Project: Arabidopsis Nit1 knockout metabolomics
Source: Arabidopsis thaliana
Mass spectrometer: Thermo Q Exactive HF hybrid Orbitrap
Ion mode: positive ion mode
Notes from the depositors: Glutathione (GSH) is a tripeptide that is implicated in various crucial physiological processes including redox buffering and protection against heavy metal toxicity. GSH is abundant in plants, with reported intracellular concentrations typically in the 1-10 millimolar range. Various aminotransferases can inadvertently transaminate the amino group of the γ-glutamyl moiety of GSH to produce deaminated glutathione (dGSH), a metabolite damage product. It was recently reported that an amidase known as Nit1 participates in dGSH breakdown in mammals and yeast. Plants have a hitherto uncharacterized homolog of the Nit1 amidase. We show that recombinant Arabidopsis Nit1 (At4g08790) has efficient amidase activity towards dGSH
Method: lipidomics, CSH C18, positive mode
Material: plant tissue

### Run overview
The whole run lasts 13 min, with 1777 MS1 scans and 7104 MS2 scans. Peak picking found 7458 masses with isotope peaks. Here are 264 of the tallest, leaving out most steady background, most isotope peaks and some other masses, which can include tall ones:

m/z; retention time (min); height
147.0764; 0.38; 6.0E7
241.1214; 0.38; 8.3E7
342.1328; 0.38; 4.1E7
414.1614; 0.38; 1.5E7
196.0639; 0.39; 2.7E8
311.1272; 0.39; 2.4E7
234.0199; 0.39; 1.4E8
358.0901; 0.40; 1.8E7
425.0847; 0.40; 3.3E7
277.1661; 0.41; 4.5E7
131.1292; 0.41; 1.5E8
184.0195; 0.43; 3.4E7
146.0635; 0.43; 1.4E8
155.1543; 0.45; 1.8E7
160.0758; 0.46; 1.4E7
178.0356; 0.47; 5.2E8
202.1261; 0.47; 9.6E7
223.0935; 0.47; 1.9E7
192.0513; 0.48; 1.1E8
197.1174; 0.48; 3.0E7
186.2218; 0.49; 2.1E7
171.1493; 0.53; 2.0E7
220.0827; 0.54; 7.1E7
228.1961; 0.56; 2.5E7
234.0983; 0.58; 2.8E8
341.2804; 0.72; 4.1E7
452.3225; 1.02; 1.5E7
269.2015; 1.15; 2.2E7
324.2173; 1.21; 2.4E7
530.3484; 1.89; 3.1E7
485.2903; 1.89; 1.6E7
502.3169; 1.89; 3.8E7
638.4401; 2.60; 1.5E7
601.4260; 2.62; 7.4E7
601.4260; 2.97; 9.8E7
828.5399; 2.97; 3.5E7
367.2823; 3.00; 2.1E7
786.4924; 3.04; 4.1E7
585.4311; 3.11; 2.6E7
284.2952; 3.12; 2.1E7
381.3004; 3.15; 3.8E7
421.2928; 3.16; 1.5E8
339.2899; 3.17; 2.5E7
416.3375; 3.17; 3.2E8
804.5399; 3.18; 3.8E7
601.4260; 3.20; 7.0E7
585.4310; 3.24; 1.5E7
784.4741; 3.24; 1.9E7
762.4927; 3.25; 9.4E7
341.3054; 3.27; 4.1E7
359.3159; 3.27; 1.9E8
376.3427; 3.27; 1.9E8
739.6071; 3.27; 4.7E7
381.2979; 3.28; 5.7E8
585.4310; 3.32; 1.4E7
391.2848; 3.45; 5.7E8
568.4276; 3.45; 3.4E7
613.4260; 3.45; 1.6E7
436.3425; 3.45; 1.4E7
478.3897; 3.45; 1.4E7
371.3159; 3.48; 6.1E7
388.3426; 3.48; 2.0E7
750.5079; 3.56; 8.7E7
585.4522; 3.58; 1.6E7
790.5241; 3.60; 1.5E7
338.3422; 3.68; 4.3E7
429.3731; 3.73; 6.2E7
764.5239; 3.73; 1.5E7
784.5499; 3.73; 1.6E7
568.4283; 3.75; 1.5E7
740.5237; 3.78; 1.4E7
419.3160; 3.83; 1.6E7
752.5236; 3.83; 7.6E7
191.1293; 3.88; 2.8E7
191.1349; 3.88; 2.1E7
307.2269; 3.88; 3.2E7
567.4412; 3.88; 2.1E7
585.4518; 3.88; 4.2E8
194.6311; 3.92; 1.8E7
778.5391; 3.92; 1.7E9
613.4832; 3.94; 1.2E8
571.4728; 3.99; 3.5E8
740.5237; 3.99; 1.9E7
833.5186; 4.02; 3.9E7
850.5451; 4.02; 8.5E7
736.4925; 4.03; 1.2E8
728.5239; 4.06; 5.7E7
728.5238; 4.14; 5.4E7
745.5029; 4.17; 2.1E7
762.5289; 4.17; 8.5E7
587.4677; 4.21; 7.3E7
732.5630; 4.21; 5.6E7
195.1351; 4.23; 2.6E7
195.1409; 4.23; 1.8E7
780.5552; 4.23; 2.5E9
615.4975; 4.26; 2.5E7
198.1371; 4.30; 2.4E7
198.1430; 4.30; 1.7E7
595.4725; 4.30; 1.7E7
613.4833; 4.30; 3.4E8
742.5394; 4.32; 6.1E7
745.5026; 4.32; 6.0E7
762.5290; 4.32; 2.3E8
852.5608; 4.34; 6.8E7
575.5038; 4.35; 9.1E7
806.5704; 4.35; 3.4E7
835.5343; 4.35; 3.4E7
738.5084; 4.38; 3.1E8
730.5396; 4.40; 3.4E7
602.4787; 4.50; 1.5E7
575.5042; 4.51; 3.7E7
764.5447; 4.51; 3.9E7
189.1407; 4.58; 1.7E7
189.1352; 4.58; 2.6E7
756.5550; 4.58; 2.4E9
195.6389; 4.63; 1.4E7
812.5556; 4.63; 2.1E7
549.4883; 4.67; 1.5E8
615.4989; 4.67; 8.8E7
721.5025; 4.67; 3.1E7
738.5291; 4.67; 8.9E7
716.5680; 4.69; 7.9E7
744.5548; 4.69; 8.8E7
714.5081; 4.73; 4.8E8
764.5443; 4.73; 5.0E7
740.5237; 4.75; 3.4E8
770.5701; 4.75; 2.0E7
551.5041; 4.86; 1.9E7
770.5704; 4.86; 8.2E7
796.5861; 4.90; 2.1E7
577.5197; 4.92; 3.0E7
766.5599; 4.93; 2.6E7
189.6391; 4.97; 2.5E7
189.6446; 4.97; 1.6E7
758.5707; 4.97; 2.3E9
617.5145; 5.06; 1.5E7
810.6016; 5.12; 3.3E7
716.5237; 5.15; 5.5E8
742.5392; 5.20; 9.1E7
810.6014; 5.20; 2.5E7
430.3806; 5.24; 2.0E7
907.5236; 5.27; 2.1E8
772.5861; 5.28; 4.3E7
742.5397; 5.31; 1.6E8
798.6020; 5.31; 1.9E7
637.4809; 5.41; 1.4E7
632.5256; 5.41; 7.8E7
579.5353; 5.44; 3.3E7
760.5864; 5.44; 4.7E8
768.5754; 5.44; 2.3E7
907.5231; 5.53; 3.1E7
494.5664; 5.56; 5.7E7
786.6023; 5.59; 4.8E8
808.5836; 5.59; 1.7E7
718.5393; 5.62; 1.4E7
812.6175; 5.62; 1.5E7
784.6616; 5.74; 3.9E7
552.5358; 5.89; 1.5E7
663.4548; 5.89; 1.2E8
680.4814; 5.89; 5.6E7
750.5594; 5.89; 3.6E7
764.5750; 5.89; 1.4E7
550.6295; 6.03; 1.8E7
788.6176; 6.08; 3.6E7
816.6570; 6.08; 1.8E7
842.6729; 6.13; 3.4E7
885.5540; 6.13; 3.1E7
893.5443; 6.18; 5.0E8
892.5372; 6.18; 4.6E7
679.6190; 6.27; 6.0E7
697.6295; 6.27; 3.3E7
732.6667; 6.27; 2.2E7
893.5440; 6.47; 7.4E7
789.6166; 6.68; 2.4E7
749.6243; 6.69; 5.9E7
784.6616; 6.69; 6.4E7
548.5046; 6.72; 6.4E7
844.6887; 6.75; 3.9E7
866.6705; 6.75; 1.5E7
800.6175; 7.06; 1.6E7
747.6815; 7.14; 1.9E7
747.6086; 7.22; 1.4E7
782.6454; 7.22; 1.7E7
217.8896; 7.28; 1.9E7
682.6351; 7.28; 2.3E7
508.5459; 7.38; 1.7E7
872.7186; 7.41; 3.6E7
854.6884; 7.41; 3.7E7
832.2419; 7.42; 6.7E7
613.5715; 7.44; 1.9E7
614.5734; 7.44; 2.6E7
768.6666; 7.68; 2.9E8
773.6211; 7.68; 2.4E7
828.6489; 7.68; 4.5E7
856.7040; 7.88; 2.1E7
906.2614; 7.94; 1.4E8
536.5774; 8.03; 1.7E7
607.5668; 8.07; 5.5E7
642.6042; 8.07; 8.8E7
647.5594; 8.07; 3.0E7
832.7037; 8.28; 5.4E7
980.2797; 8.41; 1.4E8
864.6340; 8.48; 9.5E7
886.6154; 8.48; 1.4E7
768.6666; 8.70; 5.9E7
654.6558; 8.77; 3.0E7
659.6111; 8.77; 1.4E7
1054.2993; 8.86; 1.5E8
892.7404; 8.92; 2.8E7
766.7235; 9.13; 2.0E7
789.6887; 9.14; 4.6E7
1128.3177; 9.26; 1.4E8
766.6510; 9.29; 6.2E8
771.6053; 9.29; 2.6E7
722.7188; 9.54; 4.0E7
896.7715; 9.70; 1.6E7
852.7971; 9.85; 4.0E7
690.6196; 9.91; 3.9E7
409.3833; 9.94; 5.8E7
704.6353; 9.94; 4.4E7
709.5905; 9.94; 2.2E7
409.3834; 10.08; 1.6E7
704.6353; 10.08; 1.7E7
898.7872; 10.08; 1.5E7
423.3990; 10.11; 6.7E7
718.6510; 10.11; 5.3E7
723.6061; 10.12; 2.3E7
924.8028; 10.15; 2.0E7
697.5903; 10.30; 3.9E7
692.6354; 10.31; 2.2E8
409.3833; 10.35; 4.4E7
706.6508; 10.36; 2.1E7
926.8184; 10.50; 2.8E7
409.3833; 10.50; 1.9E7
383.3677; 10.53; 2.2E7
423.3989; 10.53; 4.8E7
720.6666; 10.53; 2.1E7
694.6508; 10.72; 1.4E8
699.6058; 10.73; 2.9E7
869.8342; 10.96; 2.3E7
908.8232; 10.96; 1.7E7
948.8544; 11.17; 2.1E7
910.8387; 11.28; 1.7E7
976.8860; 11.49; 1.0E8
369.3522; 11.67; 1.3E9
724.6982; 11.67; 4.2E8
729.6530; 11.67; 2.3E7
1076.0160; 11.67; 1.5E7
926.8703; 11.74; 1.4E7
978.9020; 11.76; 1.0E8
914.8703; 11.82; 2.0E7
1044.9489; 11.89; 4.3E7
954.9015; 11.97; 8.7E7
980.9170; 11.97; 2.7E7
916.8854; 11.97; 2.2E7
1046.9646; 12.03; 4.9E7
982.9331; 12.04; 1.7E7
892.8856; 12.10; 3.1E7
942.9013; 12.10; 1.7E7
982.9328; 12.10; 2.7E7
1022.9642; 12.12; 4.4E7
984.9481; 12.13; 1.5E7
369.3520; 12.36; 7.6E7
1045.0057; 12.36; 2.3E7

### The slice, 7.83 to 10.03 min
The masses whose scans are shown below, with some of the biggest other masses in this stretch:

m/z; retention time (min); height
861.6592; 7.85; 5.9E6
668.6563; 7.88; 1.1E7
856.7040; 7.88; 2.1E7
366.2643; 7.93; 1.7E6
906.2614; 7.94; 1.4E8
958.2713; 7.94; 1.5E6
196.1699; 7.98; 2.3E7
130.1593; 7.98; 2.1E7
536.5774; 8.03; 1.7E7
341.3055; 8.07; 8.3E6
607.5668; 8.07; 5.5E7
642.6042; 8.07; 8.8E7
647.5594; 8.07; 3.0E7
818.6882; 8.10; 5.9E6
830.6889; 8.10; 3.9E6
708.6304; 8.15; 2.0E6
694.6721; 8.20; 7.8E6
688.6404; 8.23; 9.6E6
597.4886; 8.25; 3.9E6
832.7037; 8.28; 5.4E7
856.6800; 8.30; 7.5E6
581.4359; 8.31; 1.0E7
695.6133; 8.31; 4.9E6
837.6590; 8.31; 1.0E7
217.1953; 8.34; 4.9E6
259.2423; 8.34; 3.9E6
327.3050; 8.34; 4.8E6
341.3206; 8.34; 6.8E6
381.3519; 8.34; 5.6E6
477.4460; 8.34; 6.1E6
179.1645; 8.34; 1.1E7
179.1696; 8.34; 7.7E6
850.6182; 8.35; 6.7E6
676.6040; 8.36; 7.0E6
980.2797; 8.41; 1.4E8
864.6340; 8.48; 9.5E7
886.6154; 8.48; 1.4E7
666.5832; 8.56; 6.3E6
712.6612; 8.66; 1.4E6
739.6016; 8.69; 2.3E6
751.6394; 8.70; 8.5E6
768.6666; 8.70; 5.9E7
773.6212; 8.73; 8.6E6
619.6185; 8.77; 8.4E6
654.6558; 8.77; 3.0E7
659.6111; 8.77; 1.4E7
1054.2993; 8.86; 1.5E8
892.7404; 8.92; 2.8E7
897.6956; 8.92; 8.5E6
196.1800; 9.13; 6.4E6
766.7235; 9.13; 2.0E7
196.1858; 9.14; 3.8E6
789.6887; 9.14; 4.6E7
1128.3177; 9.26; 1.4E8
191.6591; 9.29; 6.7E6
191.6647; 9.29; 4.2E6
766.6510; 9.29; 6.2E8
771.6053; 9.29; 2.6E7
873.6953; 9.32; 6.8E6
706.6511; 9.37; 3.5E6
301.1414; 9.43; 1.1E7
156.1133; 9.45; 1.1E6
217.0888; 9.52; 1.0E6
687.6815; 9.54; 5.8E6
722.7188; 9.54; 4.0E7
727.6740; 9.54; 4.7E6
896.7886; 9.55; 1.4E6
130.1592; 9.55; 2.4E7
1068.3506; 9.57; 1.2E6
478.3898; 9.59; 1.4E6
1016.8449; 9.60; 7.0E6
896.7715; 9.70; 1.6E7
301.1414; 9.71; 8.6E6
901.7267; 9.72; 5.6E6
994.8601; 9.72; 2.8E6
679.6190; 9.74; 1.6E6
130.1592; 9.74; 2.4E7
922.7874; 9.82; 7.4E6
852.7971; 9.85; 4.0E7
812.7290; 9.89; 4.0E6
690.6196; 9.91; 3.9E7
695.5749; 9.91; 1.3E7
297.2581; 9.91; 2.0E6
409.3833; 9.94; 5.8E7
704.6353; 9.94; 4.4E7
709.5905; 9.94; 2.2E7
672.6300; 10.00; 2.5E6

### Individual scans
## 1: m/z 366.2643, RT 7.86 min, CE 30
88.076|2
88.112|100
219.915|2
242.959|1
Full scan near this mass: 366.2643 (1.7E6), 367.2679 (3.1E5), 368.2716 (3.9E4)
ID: Ion formula C21H36NO4+; adduct and structure open. (p = 0.92).
Peak assignments: 88.112 C5H14N+

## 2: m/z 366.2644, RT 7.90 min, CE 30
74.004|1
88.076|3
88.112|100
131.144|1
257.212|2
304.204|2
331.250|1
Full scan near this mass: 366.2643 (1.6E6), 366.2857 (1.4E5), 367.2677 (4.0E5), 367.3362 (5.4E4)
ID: Ion formula probably C21H36NO4+. (p = 0.74).
Peak assignments: 88.112 C5H14N+

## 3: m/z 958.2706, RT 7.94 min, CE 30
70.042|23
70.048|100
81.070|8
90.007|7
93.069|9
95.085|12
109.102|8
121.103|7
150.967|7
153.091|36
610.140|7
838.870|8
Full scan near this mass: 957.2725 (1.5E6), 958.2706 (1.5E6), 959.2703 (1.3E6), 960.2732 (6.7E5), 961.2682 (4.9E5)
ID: Small ions: 109.102 C8H13+, 95.085 C7H11+, 81.070 C6H9+. Formula: undetermined. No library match.

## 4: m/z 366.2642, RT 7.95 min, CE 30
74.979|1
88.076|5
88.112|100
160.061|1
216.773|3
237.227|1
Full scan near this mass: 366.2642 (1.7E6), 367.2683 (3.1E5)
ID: Ion formula probably C21H36NO4+. (p = 0.86).
Peak assignments: 88.112 C5H14N+ | 88.076 C4H10NO+

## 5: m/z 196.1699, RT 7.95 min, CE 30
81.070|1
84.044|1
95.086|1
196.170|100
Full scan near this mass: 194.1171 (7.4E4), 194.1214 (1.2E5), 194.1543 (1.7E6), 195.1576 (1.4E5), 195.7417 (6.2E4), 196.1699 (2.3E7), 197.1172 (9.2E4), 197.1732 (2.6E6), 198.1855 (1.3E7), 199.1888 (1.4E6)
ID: Ion formula C12H22NO+; adduct and structure open. (p = 1.00).
Peak assignments: 196.170 C12H22NO+ (precursor) | 95.086 C7H11+ | 84.044 C4H6NO+ | 81.070 C6H9+

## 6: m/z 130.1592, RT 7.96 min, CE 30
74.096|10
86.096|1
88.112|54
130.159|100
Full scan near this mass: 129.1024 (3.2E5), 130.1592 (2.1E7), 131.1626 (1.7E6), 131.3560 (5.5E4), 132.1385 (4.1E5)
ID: Ion formula C8H20N+; adduct and structure open. (p = 1.00). Class: Organonitrogen compounds.
Peak assignments: 130.159 C8H20N+ (precursor) | 88.112 C5H14N+ (C3H6 lost) | 74.096 C4H12N+ (C4H8 lost)

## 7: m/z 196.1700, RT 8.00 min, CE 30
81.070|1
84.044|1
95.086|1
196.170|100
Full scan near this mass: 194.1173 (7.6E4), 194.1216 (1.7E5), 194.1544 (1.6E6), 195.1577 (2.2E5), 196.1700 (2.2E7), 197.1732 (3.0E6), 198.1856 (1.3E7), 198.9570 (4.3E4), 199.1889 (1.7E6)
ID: Ion formula C12H22NO+; adduct and structure open. (p = 1.00).
Peak assignments: 196.170 C12H22NO+ (precursor) | 95.086 C7H11+ | 84.044 C4H6NO+ | 81.070 C6H9+

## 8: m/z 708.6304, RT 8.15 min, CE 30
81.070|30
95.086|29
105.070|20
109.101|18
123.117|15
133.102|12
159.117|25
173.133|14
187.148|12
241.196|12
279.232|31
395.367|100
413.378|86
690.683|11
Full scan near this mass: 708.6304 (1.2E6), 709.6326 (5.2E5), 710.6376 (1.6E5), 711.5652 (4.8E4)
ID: C47H82NO3+; most likely C47H78O3 as [M+NH4]+. No structure assigned. (p = 0.95). Class: Steroids and steroid derivatives.
Peak assignments: 413.378 C29H49O+ | 395.367 C29H47+ | 279.232 C18H31O2+ | 241.196 C18H25+ | 187.148 C14H19+ | 173.133 C13H17+ | 159.117 C12H15+ | 133.102 C10H13+ | 109.101 C8H13+ | 105.070 C8H9+ | 95.086 C7H11+ | 81.070 C6H9+

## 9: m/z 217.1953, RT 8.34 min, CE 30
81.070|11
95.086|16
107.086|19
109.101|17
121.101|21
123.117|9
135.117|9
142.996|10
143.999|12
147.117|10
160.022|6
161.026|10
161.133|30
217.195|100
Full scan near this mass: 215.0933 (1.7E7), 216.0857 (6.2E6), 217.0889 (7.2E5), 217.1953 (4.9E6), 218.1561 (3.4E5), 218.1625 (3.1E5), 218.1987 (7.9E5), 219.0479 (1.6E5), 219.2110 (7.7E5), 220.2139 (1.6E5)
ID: Ion formula C16H25+; adduct and structure open. (p = 1.00).
Peak assignments: 217.195 C16H25+ (precursor) | 161.133 C12H17+ (C4H8 lost) | 147.117 C11H15+ (C5H10 lost) | 109.101 C8H13+ | 107.086 C8H11+ | 95.086 C7H11+ | 81.070 C6H9+

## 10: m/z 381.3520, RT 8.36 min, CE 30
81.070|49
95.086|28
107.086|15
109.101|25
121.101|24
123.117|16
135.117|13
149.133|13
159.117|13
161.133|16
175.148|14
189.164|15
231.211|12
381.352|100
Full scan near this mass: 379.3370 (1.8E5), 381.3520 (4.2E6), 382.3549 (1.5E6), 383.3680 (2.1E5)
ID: Ion formula C28H45+; adduct and structure open. (p = 0.98). Class: Steroids and steroid derivatives.
Peak assignments: 381.352 C28H45+ (precursor) | 231.211 C17H27+ | 189.164 C14H21+ | 175.148 C13H19+ | 161.133 C12H17+ | 159.117 C12H15+ | 149.133 C11H17+ | 109.101 C8H13+ | 107.086 C8H11+ | 95.086 C7H11+ | 81.070 C6H9+

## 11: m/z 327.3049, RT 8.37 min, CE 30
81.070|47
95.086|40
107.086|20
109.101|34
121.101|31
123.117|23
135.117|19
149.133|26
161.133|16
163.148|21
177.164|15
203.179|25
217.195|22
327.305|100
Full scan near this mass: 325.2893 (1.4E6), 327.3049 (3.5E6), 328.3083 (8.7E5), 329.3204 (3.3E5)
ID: Ion formula C24H39+; adduct and structure open. (p = 0.92).
Peak assignments: 327.305 C24H39+ (precursor) | 217.195 C16H25+ | 203.179 C15H23+ | 177.164 C13H21+ | 163.148 C12H19+ | 161.133 C12H17+ | 149.133 C11H17+ | 109.101 C8H13+ | 107.086 C8H11+ | 95.086 C7H11+ | 81.070 C6H9+

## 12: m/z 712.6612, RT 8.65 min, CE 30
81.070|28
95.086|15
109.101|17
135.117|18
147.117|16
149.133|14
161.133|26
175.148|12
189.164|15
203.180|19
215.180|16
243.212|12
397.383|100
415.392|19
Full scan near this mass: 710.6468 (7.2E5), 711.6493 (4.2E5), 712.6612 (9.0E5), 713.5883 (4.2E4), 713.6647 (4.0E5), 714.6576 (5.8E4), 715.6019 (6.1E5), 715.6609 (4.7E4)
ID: C47H86NO3+; most likely C47H82O3 as [M+NH4]+. No structure assigned. (p = 0.99). Class: Steroids and steroid derivatives.
Peak assignments: 397.383 C29H49+ | 243.212 C18H27+ | 215.180 C16H23+ | 203.180 C15H23+ | 189.164 C14H21+ | 175.148 C13H19+ | 161.133 C12H17+ | 149.133 C11H17+ | 147.117 C11H15+ | 109.101 C8H13+ | 95.086 C7H11+ | 81.070 C6H9+

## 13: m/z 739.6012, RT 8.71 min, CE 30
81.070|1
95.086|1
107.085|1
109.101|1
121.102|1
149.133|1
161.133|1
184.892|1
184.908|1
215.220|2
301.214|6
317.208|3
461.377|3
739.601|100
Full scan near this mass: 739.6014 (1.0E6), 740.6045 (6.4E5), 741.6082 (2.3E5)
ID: C49H80NaO3+; most likely C49H80O3 as [M+Na]+. No structure assigned. This ion alone may not settle the call. (p = 0.90).
Peak assignments: 739.601 C49H80NaO3+ (precursor) | 461.377 C31H50NaO+ | 317.208 C18H30NaO3+ | 301.214 C18H30NaO2+ | 161.133 C12H17+ | 149.133 C11H17+ | 109.101 C8H13+ | 107.085 C8H11+ | 95.086 C7H11+ | 81.070 C6H9+

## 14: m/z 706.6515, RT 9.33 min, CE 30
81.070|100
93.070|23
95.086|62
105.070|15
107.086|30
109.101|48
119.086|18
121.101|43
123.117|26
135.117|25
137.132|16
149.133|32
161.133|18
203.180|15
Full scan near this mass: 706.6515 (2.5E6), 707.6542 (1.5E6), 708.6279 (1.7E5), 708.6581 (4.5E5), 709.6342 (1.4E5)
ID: C48H84NO2+; most likely C48H80O2 as [M+NH4]+. No structure assigned. (p = 0.88). Class: Steroids and steroid derivatives.
Peak assignments: 203.180 C15H23+ | 161.133 C12H17+ | 149.133 C11H17+ | 137.132 C10H17+ | 119.086 C9H11+ | 109.101 C8H13+ | 107.086 C8H11+ | 105.070 C8H9+ | 95.086 C7H11+ | 93.070 C7H9+ | 81.070 C6H9+

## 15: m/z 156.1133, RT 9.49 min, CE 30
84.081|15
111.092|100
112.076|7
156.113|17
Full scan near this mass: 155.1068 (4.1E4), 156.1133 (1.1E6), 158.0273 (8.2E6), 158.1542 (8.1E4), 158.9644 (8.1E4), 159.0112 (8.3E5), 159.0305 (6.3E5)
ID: C7H14N3O+; most likely C7H13N3O as [M+H]+. No structure assigned. (p = 0.71). Class: Carboxylic acids and derivatives.
Peak assignments: 156.113 C7H14N3O+ (precursor) | 112.076 C6H10NO+ (CH4N2 lost) | 111.092 C6H11N2+ (CH3NO lost) | 84.081 C5H10N+ (C2H4N2O lost)

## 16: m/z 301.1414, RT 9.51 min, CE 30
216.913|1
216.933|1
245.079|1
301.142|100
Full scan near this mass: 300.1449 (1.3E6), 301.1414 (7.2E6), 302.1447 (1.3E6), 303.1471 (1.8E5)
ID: Tentatively Dibutyl phthalate, CCCCOC(=O)c1ccccc1C(=O)OCCCC or a related isomer (C16H22O4, [M+Na]+).

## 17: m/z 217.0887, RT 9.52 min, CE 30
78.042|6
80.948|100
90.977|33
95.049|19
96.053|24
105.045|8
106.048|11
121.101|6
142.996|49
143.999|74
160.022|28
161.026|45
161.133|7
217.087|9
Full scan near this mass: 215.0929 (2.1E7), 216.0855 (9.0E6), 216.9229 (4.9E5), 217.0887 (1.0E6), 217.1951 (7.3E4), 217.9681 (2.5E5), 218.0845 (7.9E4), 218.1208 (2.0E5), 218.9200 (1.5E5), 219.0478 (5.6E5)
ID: Mass differences fit C4H8 to 161.026. Small ions: 95.049 C6H7O+. Formula: undetermined. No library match.

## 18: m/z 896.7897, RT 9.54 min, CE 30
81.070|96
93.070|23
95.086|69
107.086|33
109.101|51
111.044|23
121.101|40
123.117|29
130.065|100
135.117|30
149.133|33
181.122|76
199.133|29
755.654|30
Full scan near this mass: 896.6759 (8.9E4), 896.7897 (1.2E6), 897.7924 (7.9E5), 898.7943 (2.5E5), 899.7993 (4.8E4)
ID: Small ions: 149.133 C11H17+, 130.065 C9H8N+, 111.044 C6H7O2+, 109.101 C8H13+, 107.086 C8H11+, 95.086 C7H11+, 93.070 C7H9+, 81.070 C6H9+. Commonly read as 130.065 (indole methylene), though other structures fit. Formula: undetermined. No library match.

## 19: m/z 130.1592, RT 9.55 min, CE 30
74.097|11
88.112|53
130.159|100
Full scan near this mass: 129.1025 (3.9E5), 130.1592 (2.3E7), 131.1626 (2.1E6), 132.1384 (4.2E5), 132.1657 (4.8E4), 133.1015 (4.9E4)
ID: Ion formula C8H20N+; adduct and structure open. (p = 1.00). Class: Organonitrogen compounds.
Peak assignments: 130.159 C8H20N+ (precursor) | 88.112 C5H14N+ (C3H6 lost) | 74.097 C4H12N+ (C4H8 lost)

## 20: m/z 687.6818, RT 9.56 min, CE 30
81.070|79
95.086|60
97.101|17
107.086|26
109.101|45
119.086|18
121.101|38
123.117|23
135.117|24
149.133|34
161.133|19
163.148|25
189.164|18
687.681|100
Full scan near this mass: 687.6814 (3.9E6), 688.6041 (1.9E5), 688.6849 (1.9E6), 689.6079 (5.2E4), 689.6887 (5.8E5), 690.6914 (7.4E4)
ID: Formula candidates: C50H87+, score 0.87. Top candidate: [M+H]+ of C50H86. Under C50H87+: peaks explained: 189.164 C14H21+, 163.148 C12H19+, 161.133 C12H17+, 149.133 C11H17+, 119.086 C9H11+, 109.101 C8H13+, 107.086 C8H11+, 97.101 C7H13+, 95.086 C7H11+, 81.070 C6H9+. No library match.

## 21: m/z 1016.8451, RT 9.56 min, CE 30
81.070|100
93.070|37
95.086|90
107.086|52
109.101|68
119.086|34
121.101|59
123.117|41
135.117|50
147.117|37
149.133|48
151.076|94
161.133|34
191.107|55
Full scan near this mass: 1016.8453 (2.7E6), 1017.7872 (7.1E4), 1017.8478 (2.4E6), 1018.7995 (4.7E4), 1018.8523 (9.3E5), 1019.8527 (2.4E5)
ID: Small ions: 161.133 C12H17+, 151.076 C9H11O2+, 149.133 C11H17+, 147.117 C11H15+, 119.086 C9H11+, 109.101 C8H13+, 107.086 C8H11+, 95.086 C7H11+, 93.070 C7H9+, 81.070 C6H9+. Formula: undetermined. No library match.

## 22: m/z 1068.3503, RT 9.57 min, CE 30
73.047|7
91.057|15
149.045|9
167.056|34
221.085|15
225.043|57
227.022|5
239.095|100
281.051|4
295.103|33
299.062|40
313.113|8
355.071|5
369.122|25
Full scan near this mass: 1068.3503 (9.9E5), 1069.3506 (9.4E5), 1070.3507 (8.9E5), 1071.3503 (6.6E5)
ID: Reads as siloxane background ion. (p = 0.95)

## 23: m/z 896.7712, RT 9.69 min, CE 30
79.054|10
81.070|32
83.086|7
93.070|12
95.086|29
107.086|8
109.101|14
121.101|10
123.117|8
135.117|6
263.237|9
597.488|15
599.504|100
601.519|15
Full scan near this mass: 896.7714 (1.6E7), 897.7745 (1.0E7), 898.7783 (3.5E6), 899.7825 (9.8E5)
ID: Lipid: TG 54:6 (C57H98O6, [M+NH4]+).
Peak assignments: 601.519 C39H69O4+ | 599.504 C39H67O4+ | 597.488 C39H65O4+ | 263.237 C18H31O+ | 109.101 C8H13+ | 107.086 C8H11+ | 95.086 C7H11+ | 93.070 C7H9+ | 83.086 C6H11+ | 81.070 C6H9+ | 79.054 C6H7+

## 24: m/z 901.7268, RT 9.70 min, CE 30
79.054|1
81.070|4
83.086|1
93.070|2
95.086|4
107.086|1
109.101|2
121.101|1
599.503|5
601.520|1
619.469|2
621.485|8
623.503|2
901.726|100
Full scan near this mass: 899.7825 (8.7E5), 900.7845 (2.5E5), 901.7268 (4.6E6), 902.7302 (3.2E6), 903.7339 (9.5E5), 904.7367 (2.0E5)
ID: Comes out with scan 23, and the two masses fit one molecule, C57H98O6, as [M+NH4]+ there and [M+Na]+ here. So this ion is probably C57H98NaO6+.
Peak assignments: 901.726 C57H98NaO6+ (precursor) | 621.485 C39H66NaO4+ | 619.469 C39H64NaO4+ | 601.520 C39H69O4+ | 109.101 C8H13+ | 107.086 C8H11+ | 95.086 C7H11+ | 93.070 C7H9+ | 83.086 C6H11+ | 81.070 C6H9+ | 79.054 C6H7+

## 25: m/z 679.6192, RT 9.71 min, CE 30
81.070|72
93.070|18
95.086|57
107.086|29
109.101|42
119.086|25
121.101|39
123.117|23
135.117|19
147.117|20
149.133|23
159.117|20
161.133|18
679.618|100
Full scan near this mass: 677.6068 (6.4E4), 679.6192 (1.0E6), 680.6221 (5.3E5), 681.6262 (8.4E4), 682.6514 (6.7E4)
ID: Formula candidates: C50H79+, score 0.77. Top candidate: [M+H]+ of C50H78. Under C50H79+: fragments: 161.133 C12H17+, 159.117 C12H15+, 149.133 C11H17+, 147.117 C11H15+, 119.086 C9H11+, 109.101 C8H13+, 107.086 C8H11+, 95.086 C7H11+, 93.070 C7H9+, 81.070 C6H9+. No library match.

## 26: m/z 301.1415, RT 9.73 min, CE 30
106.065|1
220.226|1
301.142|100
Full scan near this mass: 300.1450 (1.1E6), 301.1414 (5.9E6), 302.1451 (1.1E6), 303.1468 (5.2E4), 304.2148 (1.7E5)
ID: Ion formula C16H22NaO4+; adduct and structure open. A better scan would help confirm this.

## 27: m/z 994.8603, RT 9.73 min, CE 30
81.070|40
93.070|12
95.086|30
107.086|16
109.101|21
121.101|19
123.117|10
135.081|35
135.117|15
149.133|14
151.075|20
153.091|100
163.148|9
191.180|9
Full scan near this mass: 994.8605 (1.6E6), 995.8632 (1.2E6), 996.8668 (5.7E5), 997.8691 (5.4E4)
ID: Small ions: 163.148 C12H19+, 153.091 C9H13O2+, 151.075 C9H11O2+, 149.133 C11H17+, 135.081 C9H11O+, 109.101 C8H13+, 107.086 C8H11+, 95.086 C7H11+, 93.070 C7H9+, 81.070 C6H9+. Formula: undetermined. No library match.

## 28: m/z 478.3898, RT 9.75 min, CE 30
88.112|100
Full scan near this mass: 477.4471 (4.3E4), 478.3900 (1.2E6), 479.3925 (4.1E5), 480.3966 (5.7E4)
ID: Ion formula C29H52NO4+; adduct and structure open. (p = 0.91). Class: Steroids and steroid derivatives. A better scan would help confirm this.
Peak assignments: 88.112 C5H14N+

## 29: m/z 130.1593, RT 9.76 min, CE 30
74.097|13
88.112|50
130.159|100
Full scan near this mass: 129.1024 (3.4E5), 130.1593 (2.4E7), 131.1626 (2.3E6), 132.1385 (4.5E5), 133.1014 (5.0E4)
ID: Ion formula C8H20N+; adduct and structure open. (p = 1.00). Class: Organonitrogen compounds.
Peak assignments: 130.159 C8H20N+ (precursor) | 88.112 C5H14N+ (C3H6 lost) | 74.097 C4H12N+ (C4H8 lost)

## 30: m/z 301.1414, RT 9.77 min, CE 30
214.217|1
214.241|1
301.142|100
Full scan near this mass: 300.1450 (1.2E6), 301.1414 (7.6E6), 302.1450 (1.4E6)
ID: Ion formula probably C16H22NaO4+. A better scan would help confirm this.

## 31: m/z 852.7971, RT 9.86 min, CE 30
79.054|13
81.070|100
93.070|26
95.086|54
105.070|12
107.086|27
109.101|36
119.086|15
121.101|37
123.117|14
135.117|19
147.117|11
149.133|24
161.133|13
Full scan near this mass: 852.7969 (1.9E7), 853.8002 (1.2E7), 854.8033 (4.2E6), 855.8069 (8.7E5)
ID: Small ions: 161.133 C12H17+, 149.133 C11H17+, 147.117 C11H15+, 119.086 C9H11+, 109.101 C8H13+, 107.086 C8H11+, 105.070 C8H9+, 95.086 C7H11+, 93.070 C7H9+, 81.070 C6H9+, 79.054 C6H7+. Formula: undetermined. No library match.

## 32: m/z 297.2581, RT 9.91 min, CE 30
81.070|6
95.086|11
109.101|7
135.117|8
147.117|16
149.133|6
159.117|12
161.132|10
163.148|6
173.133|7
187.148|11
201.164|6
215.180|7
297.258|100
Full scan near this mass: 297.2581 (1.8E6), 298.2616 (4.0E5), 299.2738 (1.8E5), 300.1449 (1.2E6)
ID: Ion formula C22H33+; adduct and structure open. (p = 0.92).
Peak assignments: 297.258 C22H33+ (precursor) | 215.180 C16H23+ (C6H10 lost) | 201.164 C15H21+ (C7H12 lost) | 187.148 C14H19+ | 173.133 C13H17+ | 163.148 C12H19+ | 161.132 C12H17+ | 159.117 C12H15+ | 149.133 C11H17+ | 147.117 C11H15+ | 109.101 C8H13+ | 95.086 C7H11+ | 81.070 C6H9+

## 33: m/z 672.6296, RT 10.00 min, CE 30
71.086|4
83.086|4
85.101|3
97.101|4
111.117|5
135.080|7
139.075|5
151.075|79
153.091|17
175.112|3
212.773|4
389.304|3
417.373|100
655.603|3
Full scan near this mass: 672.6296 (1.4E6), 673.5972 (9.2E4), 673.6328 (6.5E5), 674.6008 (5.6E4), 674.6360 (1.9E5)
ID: Ion formula C44H82NO3+; adduct and structure open. (p = 1.00).
Peak assignments: 417.373 C28H49O2+ | 153.091 C9H13O2+ | 151.075 C9H11O2+ | 139.075 C8H11O2+ | 135.080 C9H11O+ | 111.117 C8H15+ | 97.101 C7H13+

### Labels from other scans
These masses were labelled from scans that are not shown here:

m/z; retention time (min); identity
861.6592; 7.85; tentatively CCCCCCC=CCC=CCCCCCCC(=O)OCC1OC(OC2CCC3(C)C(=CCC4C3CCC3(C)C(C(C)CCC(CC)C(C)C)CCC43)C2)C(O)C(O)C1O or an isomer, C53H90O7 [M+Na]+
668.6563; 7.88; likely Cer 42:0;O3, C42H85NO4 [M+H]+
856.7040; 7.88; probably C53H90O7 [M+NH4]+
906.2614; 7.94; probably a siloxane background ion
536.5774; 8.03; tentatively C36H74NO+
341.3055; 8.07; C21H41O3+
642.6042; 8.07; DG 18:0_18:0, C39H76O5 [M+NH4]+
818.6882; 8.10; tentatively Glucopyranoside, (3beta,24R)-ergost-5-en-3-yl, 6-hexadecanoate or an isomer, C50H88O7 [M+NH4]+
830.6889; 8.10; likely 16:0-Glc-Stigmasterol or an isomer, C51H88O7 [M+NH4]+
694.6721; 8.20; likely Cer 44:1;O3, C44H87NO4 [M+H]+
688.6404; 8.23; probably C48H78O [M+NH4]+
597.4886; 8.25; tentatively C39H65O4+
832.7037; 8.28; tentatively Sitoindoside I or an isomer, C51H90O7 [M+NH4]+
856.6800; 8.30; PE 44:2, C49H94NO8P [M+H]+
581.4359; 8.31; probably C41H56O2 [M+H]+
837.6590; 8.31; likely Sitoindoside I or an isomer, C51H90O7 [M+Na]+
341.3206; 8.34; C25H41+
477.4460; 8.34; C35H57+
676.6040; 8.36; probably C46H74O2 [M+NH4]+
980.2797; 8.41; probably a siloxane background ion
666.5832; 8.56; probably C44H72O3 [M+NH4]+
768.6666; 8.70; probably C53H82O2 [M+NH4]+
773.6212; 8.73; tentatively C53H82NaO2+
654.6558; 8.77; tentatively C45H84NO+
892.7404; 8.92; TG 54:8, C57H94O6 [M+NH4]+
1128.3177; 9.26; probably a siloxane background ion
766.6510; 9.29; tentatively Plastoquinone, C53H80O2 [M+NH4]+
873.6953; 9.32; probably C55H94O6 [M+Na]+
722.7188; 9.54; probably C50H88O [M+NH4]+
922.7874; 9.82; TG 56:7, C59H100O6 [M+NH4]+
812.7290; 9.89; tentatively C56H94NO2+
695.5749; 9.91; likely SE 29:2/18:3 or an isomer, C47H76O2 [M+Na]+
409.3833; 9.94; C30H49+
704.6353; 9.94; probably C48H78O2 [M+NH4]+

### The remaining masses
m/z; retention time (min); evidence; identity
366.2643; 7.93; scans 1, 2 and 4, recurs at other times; C21H36NO4+ (perhaps background, or a peak's tail)
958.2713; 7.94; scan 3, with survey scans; probably an isotope peak of 957.2725
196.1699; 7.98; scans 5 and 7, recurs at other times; C12H22NO+ (perhaps background, or a peak's tail)
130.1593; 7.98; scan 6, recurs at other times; C8H20N+ (perhaps background, or a peak's tail)
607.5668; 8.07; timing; probably [M+H-H2O]+ of the molecule that gives 642.6042 (DG 18:0_18:0)
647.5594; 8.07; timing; probably [M+Na]+ of the molecule that gives 642.6042 (DG 18:0_18:0)
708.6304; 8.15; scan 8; probably C47H78O3 [M+NH4]+
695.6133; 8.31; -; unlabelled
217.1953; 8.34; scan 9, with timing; C16H25+, probably an in-source fragment of the molecule that gives 327.3050 (C24H39+)
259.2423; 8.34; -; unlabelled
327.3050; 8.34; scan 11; C24H39+
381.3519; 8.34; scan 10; C28H45+
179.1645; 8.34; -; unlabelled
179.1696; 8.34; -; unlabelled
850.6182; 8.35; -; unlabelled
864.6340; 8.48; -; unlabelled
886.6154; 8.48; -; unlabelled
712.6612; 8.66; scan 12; probably C47H82O3 [M+NH4]+
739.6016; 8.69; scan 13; probably C49H80O3 [M+Na]+
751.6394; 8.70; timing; probably [M+H]+ of the molecule that gives 768.6666 (C53H82O2)
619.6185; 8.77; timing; probably [M+H-H2O]+ of the molecule that gives 654.6558 (tentatively C45H80O)
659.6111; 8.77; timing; probably [M+Na]+ of the molecule that gives 654.6558 (tentatively C45H80O)
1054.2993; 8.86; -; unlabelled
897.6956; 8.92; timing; probably [M+Na]+ of the molecule that gives 892.7404 (TG 54:8)
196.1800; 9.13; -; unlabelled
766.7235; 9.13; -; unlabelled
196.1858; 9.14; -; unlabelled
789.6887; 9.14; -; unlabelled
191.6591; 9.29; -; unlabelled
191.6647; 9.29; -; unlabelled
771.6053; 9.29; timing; probably [M+Na]+ of the molecule that gives 766.6510 (tentatively Plastoquinone)
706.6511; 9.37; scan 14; probably C48H80O2 [M+NH4]+
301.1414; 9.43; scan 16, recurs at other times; tentatively Dibutyl phthalate or an isomer, C16H22O4 [M+Na]+, usually a lab contaminant (perhaps background, or a peak's tail)
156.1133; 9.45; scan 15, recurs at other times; probably C7H13N3O [M+H]+ (perhaps background, or a peak's tail)
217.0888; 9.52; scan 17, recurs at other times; unlabelled (perhaps background, or a peak's tail)
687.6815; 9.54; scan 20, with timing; probably [M+H-H2O]+ of the molecule that gives 722.7188 (C50H88O)
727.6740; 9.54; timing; probably [M+Na]+ of the molecule that gives 722.7188 (C50H88O)
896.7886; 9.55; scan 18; unlabelled
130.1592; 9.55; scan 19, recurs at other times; C8H20N+ (perhaps background, or a peak's tail)
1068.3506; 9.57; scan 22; probably a siloxane background ion
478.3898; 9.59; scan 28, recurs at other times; probably C29H52NO4+ (perhaps background, or a peak's tail)
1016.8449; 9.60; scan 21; unlabelled
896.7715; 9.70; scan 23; TG 54:6, C57H98O6 [M+NH4]+
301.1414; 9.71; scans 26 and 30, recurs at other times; probably C16H22NaO4+ (perhaps background, or a peak's tail)
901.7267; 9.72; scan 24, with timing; probably [M+Na]+ of the molecule that gives 896.7715 (TG 54:6)
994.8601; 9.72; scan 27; unlabelled
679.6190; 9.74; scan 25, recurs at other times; unlabelled (perhaps background, or a peak's tail)
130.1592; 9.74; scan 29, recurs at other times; C8H20N+ (perhaps background, or a peak's tail)
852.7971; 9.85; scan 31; unlabelled
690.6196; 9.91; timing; probably [M+NH4]+ of the molecule that gives 695.5749 (likely SE 29:2/18:3 or an isomer)
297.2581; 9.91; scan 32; C22H33+
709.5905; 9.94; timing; probably [M+Na]+ of the molecule that gives 704.6353 (C48H78O2)
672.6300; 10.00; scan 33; C44H82NO3+

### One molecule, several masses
- At 8.07 min, 3 masses probably come from one molecule, DG 18:0_18:0 (C39H76O5): 642.6042 [M+NH4]+, 647.5594 [M+Na]+ and 607.5668 [M+H-H2O]+.
- At 8.70 min, 2 masses probably come from one molecule, C53H82O2: 768.6666 [M+NH4]+ and 751.6394 [M+H]+.
- At 8.77 min, 3 masses probably come from one molecule, C45H80O: 654.6558 [M+NH4]+, 659.6111 [M+Na]+ and 619.6185 [M+H-H2O]+.
- At 8.92 min, 2 masses probably come from one molecule, TG 54:8 (C57H94O6): 892.7404 [M+NH4]+ and 897.6956 [M+Na]+.
- At 9.29 min, 2 masses probably come from one molecule, tentatively Plastoquinone (C53H80O2): 766.6510 [M+NH4]+ and 771.6053 [M+Na]+.
- At 9.54 min, 3 masses probably come from one molecule, C50H88O: 722.7188 [M+NH4]+, 727.6740 [M+Na]+ and 687.6815 [M+H-H2O]+.
- At 9.70 min, 2 masses probably come from one molecule, TG 54:6 (C57H98O6): 896.7715 [M+NH4]+ and 901.7267 [M+Na]+.
- At 9.91 min, 2 masses probably come from one molecule, likely SE 29:2/18:3 or an isomer (C47H76O2): 695.5749 [M+Na]+ and 690.6196 [M+NH4]+.
- At 9.94 min, 2 masses probably come from one molecule, C48H78O2: 704.6353 [M+NH4]+ and 709.5905 [M+Na]+.